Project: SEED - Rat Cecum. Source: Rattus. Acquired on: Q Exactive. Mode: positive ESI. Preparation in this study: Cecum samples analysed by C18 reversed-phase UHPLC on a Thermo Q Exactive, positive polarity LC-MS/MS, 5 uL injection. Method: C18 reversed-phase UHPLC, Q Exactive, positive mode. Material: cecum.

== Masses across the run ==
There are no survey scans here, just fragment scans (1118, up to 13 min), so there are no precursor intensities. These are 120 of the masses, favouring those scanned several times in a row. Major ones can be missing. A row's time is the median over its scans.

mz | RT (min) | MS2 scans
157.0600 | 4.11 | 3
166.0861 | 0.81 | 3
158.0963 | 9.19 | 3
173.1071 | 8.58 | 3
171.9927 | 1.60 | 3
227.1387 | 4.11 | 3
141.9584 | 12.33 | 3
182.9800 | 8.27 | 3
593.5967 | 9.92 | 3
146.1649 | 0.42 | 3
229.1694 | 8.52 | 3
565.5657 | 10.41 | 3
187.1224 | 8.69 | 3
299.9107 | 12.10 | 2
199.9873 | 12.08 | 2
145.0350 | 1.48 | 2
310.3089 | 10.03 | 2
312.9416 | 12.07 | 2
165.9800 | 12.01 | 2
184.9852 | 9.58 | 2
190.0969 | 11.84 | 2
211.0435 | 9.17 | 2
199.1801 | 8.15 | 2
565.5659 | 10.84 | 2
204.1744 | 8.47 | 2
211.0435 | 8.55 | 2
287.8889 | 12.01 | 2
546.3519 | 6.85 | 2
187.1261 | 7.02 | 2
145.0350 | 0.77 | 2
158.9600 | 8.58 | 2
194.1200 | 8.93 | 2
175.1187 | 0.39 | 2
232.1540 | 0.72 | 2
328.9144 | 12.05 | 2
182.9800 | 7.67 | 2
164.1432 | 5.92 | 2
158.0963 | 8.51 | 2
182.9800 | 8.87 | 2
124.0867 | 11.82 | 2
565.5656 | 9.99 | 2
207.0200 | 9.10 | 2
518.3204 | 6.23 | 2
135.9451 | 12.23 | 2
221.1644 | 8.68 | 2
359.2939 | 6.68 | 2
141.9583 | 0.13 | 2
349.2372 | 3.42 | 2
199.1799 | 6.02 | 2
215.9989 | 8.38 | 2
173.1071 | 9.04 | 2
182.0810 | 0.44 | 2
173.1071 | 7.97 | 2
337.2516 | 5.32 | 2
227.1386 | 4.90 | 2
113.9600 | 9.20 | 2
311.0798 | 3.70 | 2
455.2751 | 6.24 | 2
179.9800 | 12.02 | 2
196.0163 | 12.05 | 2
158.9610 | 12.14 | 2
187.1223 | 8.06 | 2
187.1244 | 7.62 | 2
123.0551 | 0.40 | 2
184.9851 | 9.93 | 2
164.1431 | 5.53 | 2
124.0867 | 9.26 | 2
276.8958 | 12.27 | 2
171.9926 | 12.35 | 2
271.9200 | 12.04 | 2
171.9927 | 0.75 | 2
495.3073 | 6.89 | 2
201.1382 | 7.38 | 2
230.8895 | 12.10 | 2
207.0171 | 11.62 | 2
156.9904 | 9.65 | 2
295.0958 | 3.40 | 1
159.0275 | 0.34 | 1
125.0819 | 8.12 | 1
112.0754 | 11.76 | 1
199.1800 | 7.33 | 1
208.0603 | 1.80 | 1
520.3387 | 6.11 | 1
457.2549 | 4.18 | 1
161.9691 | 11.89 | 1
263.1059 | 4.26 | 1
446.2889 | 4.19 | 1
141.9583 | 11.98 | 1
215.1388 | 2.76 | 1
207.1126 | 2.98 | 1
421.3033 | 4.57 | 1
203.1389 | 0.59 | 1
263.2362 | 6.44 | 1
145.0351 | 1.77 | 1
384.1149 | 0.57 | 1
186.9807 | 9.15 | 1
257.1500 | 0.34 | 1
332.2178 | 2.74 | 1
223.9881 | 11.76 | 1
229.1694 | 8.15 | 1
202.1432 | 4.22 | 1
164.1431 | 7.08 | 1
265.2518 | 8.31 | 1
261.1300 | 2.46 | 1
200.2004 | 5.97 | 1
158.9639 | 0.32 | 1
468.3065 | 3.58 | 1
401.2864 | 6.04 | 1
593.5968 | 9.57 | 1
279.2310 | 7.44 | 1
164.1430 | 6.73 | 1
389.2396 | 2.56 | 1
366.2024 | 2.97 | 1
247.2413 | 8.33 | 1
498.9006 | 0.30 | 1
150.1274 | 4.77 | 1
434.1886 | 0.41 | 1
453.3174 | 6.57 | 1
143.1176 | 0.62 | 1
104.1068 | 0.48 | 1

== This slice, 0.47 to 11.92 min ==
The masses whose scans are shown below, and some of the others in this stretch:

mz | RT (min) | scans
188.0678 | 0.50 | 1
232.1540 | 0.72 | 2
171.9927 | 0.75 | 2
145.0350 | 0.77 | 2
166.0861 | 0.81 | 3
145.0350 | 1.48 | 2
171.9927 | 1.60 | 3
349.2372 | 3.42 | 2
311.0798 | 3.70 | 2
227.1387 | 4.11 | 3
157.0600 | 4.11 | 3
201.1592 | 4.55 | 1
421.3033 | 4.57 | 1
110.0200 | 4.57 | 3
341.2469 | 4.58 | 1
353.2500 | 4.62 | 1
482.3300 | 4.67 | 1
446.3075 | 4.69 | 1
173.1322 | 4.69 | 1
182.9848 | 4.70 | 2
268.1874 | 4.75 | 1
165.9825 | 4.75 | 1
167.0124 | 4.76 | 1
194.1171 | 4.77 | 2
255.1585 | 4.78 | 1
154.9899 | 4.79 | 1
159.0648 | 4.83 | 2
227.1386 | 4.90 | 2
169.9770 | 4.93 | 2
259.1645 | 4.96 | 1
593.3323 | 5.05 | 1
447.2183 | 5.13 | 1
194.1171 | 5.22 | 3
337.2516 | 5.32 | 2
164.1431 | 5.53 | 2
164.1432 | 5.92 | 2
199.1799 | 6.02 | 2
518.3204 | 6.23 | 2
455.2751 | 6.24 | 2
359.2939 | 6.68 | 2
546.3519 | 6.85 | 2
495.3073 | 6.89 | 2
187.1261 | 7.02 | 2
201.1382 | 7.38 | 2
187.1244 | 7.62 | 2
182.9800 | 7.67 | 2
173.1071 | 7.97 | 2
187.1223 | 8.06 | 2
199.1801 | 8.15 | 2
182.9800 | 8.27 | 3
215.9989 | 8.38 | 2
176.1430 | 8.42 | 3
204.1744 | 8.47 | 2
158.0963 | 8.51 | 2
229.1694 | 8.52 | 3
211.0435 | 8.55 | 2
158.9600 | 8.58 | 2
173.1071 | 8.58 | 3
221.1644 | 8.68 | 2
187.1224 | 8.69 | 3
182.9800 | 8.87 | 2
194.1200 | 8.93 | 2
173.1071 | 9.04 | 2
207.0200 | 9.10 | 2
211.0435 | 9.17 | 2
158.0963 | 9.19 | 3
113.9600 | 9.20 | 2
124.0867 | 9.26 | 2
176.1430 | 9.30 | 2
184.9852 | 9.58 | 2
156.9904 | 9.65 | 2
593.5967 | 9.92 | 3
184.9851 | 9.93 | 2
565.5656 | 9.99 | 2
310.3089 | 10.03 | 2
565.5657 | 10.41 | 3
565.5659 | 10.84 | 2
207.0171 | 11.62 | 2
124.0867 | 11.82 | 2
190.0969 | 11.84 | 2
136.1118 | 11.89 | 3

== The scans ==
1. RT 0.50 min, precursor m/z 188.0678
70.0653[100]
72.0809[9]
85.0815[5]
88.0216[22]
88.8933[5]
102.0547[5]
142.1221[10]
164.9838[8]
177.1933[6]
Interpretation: [M+Na]+ of C9H11NO2, probably Phenylalanine, NC(Cc1ccccc1)C(=O)O. Another ion of the same compound would help confirm this.
Peak assignments: m/z 102.0547 C4H8NO2+ (loss of C5H3Na); m/z 70.0653 C4H8N+ (loss of C5H3NaO2)

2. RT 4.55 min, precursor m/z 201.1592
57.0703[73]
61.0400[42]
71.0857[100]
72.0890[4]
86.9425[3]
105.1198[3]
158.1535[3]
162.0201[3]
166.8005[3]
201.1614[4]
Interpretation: Ion C10H21N2O2+, likely [M+H]+ of C10H20N2O2; structure open.
Peak assignments: m/z 201.1614 C10H21N2O2+ (precursor); m/z 71.0857 C5H11+ (loss of C5H10N2O2); m/z 57.0703 C4H9+ (loss of C6H12N2O2)

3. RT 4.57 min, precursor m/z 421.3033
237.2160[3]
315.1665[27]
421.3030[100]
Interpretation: Best ion formula, uncertain: C24H41N2O4+. This scan alone may not settle the call.

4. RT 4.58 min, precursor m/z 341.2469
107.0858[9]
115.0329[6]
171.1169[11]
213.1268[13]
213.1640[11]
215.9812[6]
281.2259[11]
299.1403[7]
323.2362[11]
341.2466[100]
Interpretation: Ion C23H33O2+, likely [M+H]+ of C23H32O2; structure open.
Peak assignments: m/z 341.2466 C23H33O2+ (precursor); m/z 323.2362 C23H31O+ (loss of H2O); m/z 281.2259 C21H29+ (loss of C2H4O2); m/z 213.1640 C16H21+ (loss of C7H12O2); m/z 213.1268 C15H17O+ (loss of C8H16O); m/z 171.1169 C13H15+ (loss of C10H18O2); m/z 107.0858 C8H11+
Candidates for C23H32O2 [M+H]+, with the chance of each: Medrogestone, CC(=O)C1(C)CCC2C3C=C(C)C4=CC(=O)CCC4(C)C3CCC21C (0.23); C#CC1(OC(C)=O)CCC2C3CCC4CC=CCC4(C)C3CCC21C (0.11); CC(=O)C1CCC2C3C=CC4=CC(=O)C(C)(C)CC4(C)C3CCC12C (0.08); not listed (0.58)

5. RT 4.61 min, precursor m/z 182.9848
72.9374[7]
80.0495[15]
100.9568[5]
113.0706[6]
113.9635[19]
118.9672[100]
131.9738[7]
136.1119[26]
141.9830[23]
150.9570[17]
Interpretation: Likely inorganic or metal-containing ion.

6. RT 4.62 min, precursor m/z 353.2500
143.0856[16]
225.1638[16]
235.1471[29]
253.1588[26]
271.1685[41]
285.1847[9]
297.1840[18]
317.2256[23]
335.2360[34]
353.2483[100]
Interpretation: Low-mass fragments fit 143.0856 C11H11+.

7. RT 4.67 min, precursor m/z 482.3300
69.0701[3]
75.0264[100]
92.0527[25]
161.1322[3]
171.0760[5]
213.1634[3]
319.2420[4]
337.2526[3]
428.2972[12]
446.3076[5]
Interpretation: Tentatively CSCCNC(=O)CCC(C)C1CCC2C3C(O)C(O)C4CC(O)CCC4(C)C3CCC12C (C27H47NO4S, [M+H]+). Likely class: Steroids and steroid derivatives.
Peak assignments: m/z 446.3076 C27H44NO2S+ (loss of 2 H2O); m/z 428.2972 C27H42NOS+ (loss of 3 H2O); m/z 92.0527 C3H10NS+; m/z 75.0264 C3H7S+
Candidates for C27H47NO4S [M+H]+, with the chance of each: CSCCNC(=O)CCC(C)C1CCC2C3C(O)C(O)C4CC(O)CCC4(C)C3CCC12C (0.55); CSCCNC(=O)CCC(C)C1CCC2C3C(O)CC4CC(O)CCC4(C)C3CC(O)C12C (0.17); not listed (0.28)

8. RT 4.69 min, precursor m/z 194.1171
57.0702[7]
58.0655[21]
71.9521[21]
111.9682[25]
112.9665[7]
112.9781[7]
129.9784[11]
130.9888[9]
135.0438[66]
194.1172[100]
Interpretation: Ion C11H16NO2+, likely [M]+ of C11H16NO2; structure open.
Peak assignments: m/z 194.1172 C11H16NO2+ (precursor); m/z 135.0438 C8H7O2+ (loss of C3H9N); m/z 58.0655 C3H8N+ (loss of C8H8O2); m/z 57.0702 C4H9+ (loss of C7H7NO2)
Candidates for C11H16NO2 [M]+, with the chance of each: (4-carboxyphenyl)methyl-trimethylazanium, C[N+](C)(C)Cc1ccc(C(=O)O)cc1 (0.48); (3-carboxyphenyl)methyl-trimethylazanium, C[N+](C)(C)Cc1cccc(C(=O)O)c1 (0.03); not listed (0.49)

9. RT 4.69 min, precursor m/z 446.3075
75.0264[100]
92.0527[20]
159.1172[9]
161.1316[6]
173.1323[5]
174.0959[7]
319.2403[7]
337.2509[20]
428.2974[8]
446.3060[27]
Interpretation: Elutes with scan 7, and together they fit one molecule, C27H47NO4S, as [M+H]+ there and [M+H-2H2O]+ here. So this ion is probably C27H44NO2S+.
Peak assignments: m/z 446.3060 C27H44NO2S+ (precursor); m/z 428.2974 C27H42NOS+ (loss of H2O); m/z 337.2509 C24H33O+; m/z 319.2403 C24H31+; m/z 173.1323 C13H17+; m/z 161.1316 C12H17+; m/z 159.1172 C12H15+; m/z 92.0527 C3H10NS+; m/z 75.0264 C3H7S+
Candidates, with the chance of each: CSCCNC(=O)CCC(C)C1CCC2C3C(O)C(O)C4CC(O)CCC4(C)C3CCC12C as [M+H-2H2O]+ (0.17); CSCCNC(=O)CCC(C)C1CCC2C3C(O)CC4CC(=O)CCC4(C)C3CCC12C as [M+H-H2O]+ (in silico) (0.06); not listed (0.77)

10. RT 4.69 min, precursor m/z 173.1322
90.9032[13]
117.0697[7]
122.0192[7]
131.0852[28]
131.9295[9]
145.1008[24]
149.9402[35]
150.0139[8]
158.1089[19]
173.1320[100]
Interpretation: Ion formula C13H17+; adduct and structure open.
Peak assignments: m/z 173.1320 C13H17+ (precursor); m/z 158.1089 C12H14+•; m/z 145.1008 C11H13+ (loss of C2H4); m/z 131.0852 C10H11+ (loss of C3H6); m/z 117.0697 C9H9+ (loss of C4H8)
Candidates for C13H18O [M+H-H2O]+, with the chance of each: 4,6,7-trimethyl-1,2,3,4-tetrahydronaphthalen-1-ol, Cc1cc2c(cc1C)C(O)CCC2C (0.10); 2,2,4,7-tetramethyl-1,3-dihydroinden-1-ol, Cc1ccc(C)c2c1CC(C)(C)C2O (0.04); not listed (0.86)

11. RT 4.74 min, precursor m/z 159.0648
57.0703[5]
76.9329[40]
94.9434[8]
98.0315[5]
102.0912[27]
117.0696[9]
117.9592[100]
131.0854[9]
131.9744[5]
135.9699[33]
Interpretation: Likely inorganic or metal-containing ion. This scan alone may not settle the call.

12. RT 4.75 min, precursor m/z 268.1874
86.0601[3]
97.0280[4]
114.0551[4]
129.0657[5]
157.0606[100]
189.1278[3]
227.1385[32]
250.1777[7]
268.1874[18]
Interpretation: No annotation.

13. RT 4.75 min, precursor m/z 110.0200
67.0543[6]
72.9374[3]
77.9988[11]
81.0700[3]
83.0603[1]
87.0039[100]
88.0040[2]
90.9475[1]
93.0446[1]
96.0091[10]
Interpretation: Likely inorganic or metal-containing ion. This scan alone may not settle the call.

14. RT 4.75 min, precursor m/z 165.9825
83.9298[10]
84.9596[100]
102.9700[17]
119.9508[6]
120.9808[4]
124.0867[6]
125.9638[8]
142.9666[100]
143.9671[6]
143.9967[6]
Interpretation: Likely inorganic or metal-containing ion.

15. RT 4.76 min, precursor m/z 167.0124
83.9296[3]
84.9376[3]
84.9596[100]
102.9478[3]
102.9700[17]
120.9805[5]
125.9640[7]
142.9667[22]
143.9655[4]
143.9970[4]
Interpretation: Likely inorganic or metal-containing ion.

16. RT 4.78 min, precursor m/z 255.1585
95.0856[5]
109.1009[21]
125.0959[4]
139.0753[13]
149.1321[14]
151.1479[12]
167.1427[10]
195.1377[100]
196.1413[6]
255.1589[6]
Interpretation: Ion C14H23O4+, likely [M+H]+ of C14H22O4; structure open.
Peak assignments: m/z 255.1589 C14H23O4+ (precursor); m/z 195.1377 C12H19O2+ (loss of C2H4O2); m/z 167.1427 C11H19O+ (loss of C3H4O3); m/z 151.1479 C11H19+ (loss of C3H4O4); m/z 149.1321 C11H17+ (loss of C3H6O4); m/z 139.0753 C8H11O2+ (loss of C6H12O2); m/z 125.0959 C8H13O+ (loss of C6H10O3); m/z 109.1009 C8H13+ (loss of C6H10O4); m/z 95.0856 C7H11+ (loss of C7H12O4)

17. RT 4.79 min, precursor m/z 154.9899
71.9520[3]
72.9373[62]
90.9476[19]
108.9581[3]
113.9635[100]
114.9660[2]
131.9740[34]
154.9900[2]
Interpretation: Likely inorganic or metal-containing ion.

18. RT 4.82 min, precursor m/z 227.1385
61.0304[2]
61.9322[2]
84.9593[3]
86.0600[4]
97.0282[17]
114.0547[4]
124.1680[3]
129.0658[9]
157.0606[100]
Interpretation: [M+H]+ of C11H18N2O3, probably pentobarbital, CCCC(C)C1(CC)C(=O)NC(=O)NC1=O. Likely class: Azolidines.
Peak assignments: m/z 157.0606 C6H9N2O3+ (*C1(CC)C(=O)NC(=O)NC1=O); m/z 129.0658 C5H9N2O2+ (loss of C6H10O); m/z 114.0547 C5H8NO2+ (loss of C6H11NO); m/z 97.0282 C5H5O2+ (loss of C6H14N2O)
Candidates for C11H18N2O3 [M+H]+, with the chance of each: pentobarbital, CCCC(C)C1(CC)C(=O)NC(=O)NC1=O (0.74); not listed (0.26)

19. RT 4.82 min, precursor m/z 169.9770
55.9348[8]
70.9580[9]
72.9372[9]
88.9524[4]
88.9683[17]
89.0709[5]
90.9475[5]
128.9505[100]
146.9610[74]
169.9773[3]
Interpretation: Likely inorganic or metal-containing ion.

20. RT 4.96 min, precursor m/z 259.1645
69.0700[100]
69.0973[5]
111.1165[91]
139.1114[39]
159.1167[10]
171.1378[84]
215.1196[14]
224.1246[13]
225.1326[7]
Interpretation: Best ion formula, uncertain: C12H23N2O4+.
Peak assignments: m/z 171.1378 C10H19O2+ (loss of C2H4N2O2); m/z 139.1114 C9H15O+ (loss of C3H8N2O3); m/z 111.1165 C8H15+ (loss of C4H8N2O4); m/z 69.0700 C5H9+ (loss of C7H14N2O4)

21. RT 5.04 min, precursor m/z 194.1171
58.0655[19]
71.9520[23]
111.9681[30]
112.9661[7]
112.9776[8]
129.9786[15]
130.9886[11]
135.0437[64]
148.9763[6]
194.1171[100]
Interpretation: Ion C11H16NO2+, likely [M]+ of C11H16NO2; structure open.

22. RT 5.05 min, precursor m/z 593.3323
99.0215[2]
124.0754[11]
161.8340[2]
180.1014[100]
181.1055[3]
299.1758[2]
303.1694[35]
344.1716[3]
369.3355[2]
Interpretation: Tentatively Urobilinogen, CCC1=C(C)C(Cc2[nH]c(Cc3[nH]c(CC4NC(=O)C(C)=C4CC)c(C)c3CCC(=O)O)c(CCC(=O)O)c2C)NC1=O (C33H44N4O6, [M+H]+). Likely class: Tetrapyrroles and derivatives.
Peak assignments: m/z 303.1694 C17H23N2O3+; m/z 180.1014 C10H14NO2+; m/z 124.0754 C7H10NO+
Candidates for C33H44N4O6 [M+H]+, with the chance of each: Urobilinogen, CCC1=C(C)C(Cc2[nH]c(Cc3[nH]c(CC4NC(=O)C(C)=C4CC)c(C)c3CCC(=O)O)c(CCC(=O)O)c2C)NC1=O (0.63); CCC1=C(C)C(Cc2[nH]c(Cc3[nH]c(CC4NC(=O)C(CC)=C4C)c(C)c3CCC(=O)O)c(CCC(=O)O)c2C)NC1=O (0.06); not listed (0.31)

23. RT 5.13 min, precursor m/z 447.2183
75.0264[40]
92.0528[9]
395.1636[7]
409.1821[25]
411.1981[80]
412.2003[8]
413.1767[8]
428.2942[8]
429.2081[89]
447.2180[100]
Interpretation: Neutral losses: H2O to 429.2081, 2 H2O to 411.1981. Tentative formulas, best first: C25H35O5S+ 0.22.

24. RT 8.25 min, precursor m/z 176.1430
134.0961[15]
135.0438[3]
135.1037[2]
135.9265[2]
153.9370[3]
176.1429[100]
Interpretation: Ion formula C12H18N+; adduct and structure open.
Peak assignments: m/z 176.1429 C12H18N+ (precursor); m/z 135.1037 C9H13N+•; m/z 134.0961 C9H12N+ (loss of C3H6)

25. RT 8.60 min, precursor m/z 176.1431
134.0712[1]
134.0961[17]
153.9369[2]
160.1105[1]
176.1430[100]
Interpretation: Ion formula C12H18N+; adduct and structure open.
Peak assignments: m/z 176.1430 C12H18N+ (precursor); m/z 134.0961 C9H12N+ (loss of C3H6)

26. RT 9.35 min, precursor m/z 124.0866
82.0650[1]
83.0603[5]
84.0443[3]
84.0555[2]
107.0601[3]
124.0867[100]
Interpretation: Ion formula C6H10N3+; adduct and structure open.
Peak assignments: m/z 124.0867 C6H10N3+ (precursor); m/z 107.0601 C6H7N2+ (loss of NH3); m/z 84.0555 C3H6N3+ (loss of C3H4); m/z 83.0603 C4H7N2+ (loss of C2H3N); m/z 82.0650 C5H8N+ (loss of CH2N2)

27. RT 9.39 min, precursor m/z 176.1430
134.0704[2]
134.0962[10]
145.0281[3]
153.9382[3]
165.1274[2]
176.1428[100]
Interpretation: Ion formula C12H18N+; adduct and structure open.
Peak assignments: m/z 176.1428 C12H18N+ (precursor); m/z 134.0962 C9H12N+ (loss of C3H6)

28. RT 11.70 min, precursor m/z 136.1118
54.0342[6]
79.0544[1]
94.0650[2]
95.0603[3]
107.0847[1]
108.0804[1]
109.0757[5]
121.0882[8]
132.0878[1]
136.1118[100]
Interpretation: Ion formula C9H14N+; adduct and structure open.
Peak assignments: m/z 136.1118 C9H14N+ (precursor); m/z 121.0882 C8H11N+•; m/z 108.0804 C7H10N+ (loss of C2H4); m/z 107.0847 C8H11+ (loss of CH3N); m/z 94.0650 C6H8N+ (loss of C3H6); m/z 79.0544 C6H7+ (loss of C3H7N); m/z 54.0342 C3H4N+ (loss of C6H10)

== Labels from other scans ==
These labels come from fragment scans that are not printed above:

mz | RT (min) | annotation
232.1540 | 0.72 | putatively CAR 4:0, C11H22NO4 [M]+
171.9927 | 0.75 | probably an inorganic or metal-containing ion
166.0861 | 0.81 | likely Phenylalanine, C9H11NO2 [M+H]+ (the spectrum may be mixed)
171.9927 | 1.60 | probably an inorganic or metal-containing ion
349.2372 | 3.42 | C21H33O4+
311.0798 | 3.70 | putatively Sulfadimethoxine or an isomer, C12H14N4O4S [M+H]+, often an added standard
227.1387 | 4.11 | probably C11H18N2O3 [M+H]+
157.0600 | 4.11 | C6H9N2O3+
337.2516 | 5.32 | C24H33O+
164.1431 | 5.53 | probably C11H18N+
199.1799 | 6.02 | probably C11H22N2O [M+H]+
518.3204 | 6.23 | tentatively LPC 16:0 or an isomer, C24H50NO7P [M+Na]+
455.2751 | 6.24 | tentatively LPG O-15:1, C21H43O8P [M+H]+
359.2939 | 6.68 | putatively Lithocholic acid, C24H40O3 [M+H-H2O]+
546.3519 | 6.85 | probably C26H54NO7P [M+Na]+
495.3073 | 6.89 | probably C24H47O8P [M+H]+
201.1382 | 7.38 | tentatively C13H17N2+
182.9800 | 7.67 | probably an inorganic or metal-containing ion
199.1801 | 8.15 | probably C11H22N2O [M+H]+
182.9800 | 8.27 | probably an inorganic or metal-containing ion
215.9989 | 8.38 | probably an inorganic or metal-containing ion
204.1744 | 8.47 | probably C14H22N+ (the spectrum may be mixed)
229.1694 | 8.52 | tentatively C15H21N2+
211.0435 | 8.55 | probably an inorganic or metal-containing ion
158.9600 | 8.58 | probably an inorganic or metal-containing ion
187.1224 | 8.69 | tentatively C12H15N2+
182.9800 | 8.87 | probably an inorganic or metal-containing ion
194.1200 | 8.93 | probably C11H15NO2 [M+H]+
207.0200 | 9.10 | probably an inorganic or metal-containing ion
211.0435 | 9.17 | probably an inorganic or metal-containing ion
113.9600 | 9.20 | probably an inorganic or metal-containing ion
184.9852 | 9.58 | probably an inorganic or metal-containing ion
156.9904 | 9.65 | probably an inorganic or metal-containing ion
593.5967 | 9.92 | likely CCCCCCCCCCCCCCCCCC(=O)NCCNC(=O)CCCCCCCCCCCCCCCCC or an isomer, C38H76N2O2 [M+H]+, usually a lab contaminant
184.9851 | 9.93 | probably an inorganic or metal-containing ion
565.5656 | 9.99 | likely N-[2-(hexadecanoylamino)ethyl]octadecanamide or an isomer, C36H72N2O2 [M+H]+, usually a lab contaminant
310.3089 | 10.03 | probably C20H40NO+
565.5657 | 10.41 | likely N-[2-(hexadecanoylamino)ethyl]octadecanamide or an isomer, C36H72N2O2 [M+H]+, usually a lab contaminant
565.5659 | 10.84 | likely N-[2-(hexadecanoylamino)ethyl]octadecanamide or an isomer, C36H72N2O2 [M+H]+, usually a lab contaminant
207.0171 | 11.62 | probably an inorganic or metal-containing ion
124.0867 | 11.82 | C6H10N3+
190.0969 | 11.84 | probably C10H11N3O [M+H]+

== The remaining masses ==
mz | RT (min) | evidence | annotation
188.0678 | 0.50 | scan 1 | likely Phenylalanine, C9H11NO2 [M+Na]+
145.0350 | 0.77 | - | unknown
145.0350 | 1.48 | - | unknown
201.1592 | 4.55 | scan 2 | probably C10H20N2O2 [M+H]+
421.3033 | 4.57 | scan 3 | tentatively C24H41N2O4+
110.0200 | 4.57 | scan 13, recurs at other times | probably an inorganic or metal-containing ion (perhaps background, or a peak's tail)
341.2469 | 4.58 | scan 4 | probably C23H32O2 [M+H]+
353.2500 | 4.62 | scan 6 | unknown
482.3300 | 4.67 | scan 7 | tentatively CSCCNC(=O)CCC(C)C1CCC2C3C(O)C(O)C4CC(O)CCC4(C)C3CCC12C, C27H47NO4S [M+H]+
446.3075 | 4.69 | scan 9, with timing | probably [M+H-2H2O]+ of the molecule that gives 482.3300 (C27H47NO4S)
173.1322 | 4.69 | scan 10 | C13H17+
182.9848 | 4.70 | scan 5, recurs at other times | probably an inorganic or metal-containing ion (perhaps background, or a peak's tail)
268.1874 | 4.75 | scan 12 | unknown
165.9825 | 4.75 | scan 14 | probably an inorganic or metal-containing ion
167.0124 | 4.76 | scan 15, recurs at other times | probably an inorganic or metal-containing ion (perhaps background, or a peak's tail)
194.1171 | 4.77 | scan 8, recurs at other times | probably C11H16NO2 [M]+ (perhaps background, or a peak's tail)
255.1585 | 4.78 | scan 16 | probably C14H22O4 [M+H]+
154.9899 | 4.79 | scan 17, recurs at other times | probably an inorganic or metal-containing ion (perhaps background, or a peak's tail)
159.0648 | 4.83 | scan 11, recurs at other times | probably an inorganic or metal-containing ion (perhaps background, or a peak's tail)
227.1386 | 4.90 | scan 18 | likely pentobarbital, C11H18N2O3 [M+H]+
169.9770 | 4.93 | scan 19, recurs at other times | probably an inorganic or metal-containing ion (perhaps background, or a peak's tail)
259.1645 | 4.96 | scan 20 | tentatively C12H23N2O4+
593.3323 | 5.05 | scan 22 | tentatively Urobilinogen, C33H44N4O6 [M+H]+
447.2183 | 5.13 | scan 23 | unknown
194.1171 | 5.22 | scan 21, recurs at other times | probably C11H16NO2 [M]+ (perhaps background, or a peak's tail)
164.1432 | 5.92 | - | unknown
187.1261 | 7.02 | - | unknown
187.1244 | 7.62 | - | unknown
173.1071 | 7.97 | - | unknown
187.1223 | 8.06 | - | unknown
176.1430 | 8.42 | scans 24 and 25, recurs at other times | C12H18N+ (perhaps background, or a peak's tail)
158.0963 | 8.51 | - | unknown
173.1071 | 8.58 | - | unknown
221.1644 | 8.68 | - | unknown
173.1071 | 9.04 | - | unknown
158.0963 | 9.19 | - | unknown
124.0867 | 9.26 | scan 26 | C6H10N3+
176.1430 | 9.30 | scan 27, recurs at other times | C12H18N+ (perhaps background, or a peak's tail)
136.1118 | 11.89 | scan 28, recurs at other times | C9H14N+ (perhaps background, or a peak's tail)

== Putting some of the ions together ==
- At 4.67 min, 2 masses probably come from one molecule, tentatively CSCCNC(=O)CCC(C)C1CCC2C3C(O)C(O)C4CC(O)CCC4(C)C3CCC12C (C27H47NO4S): 482.3300 [M+H]+ and 446.3075 [M+H-2H2O]+.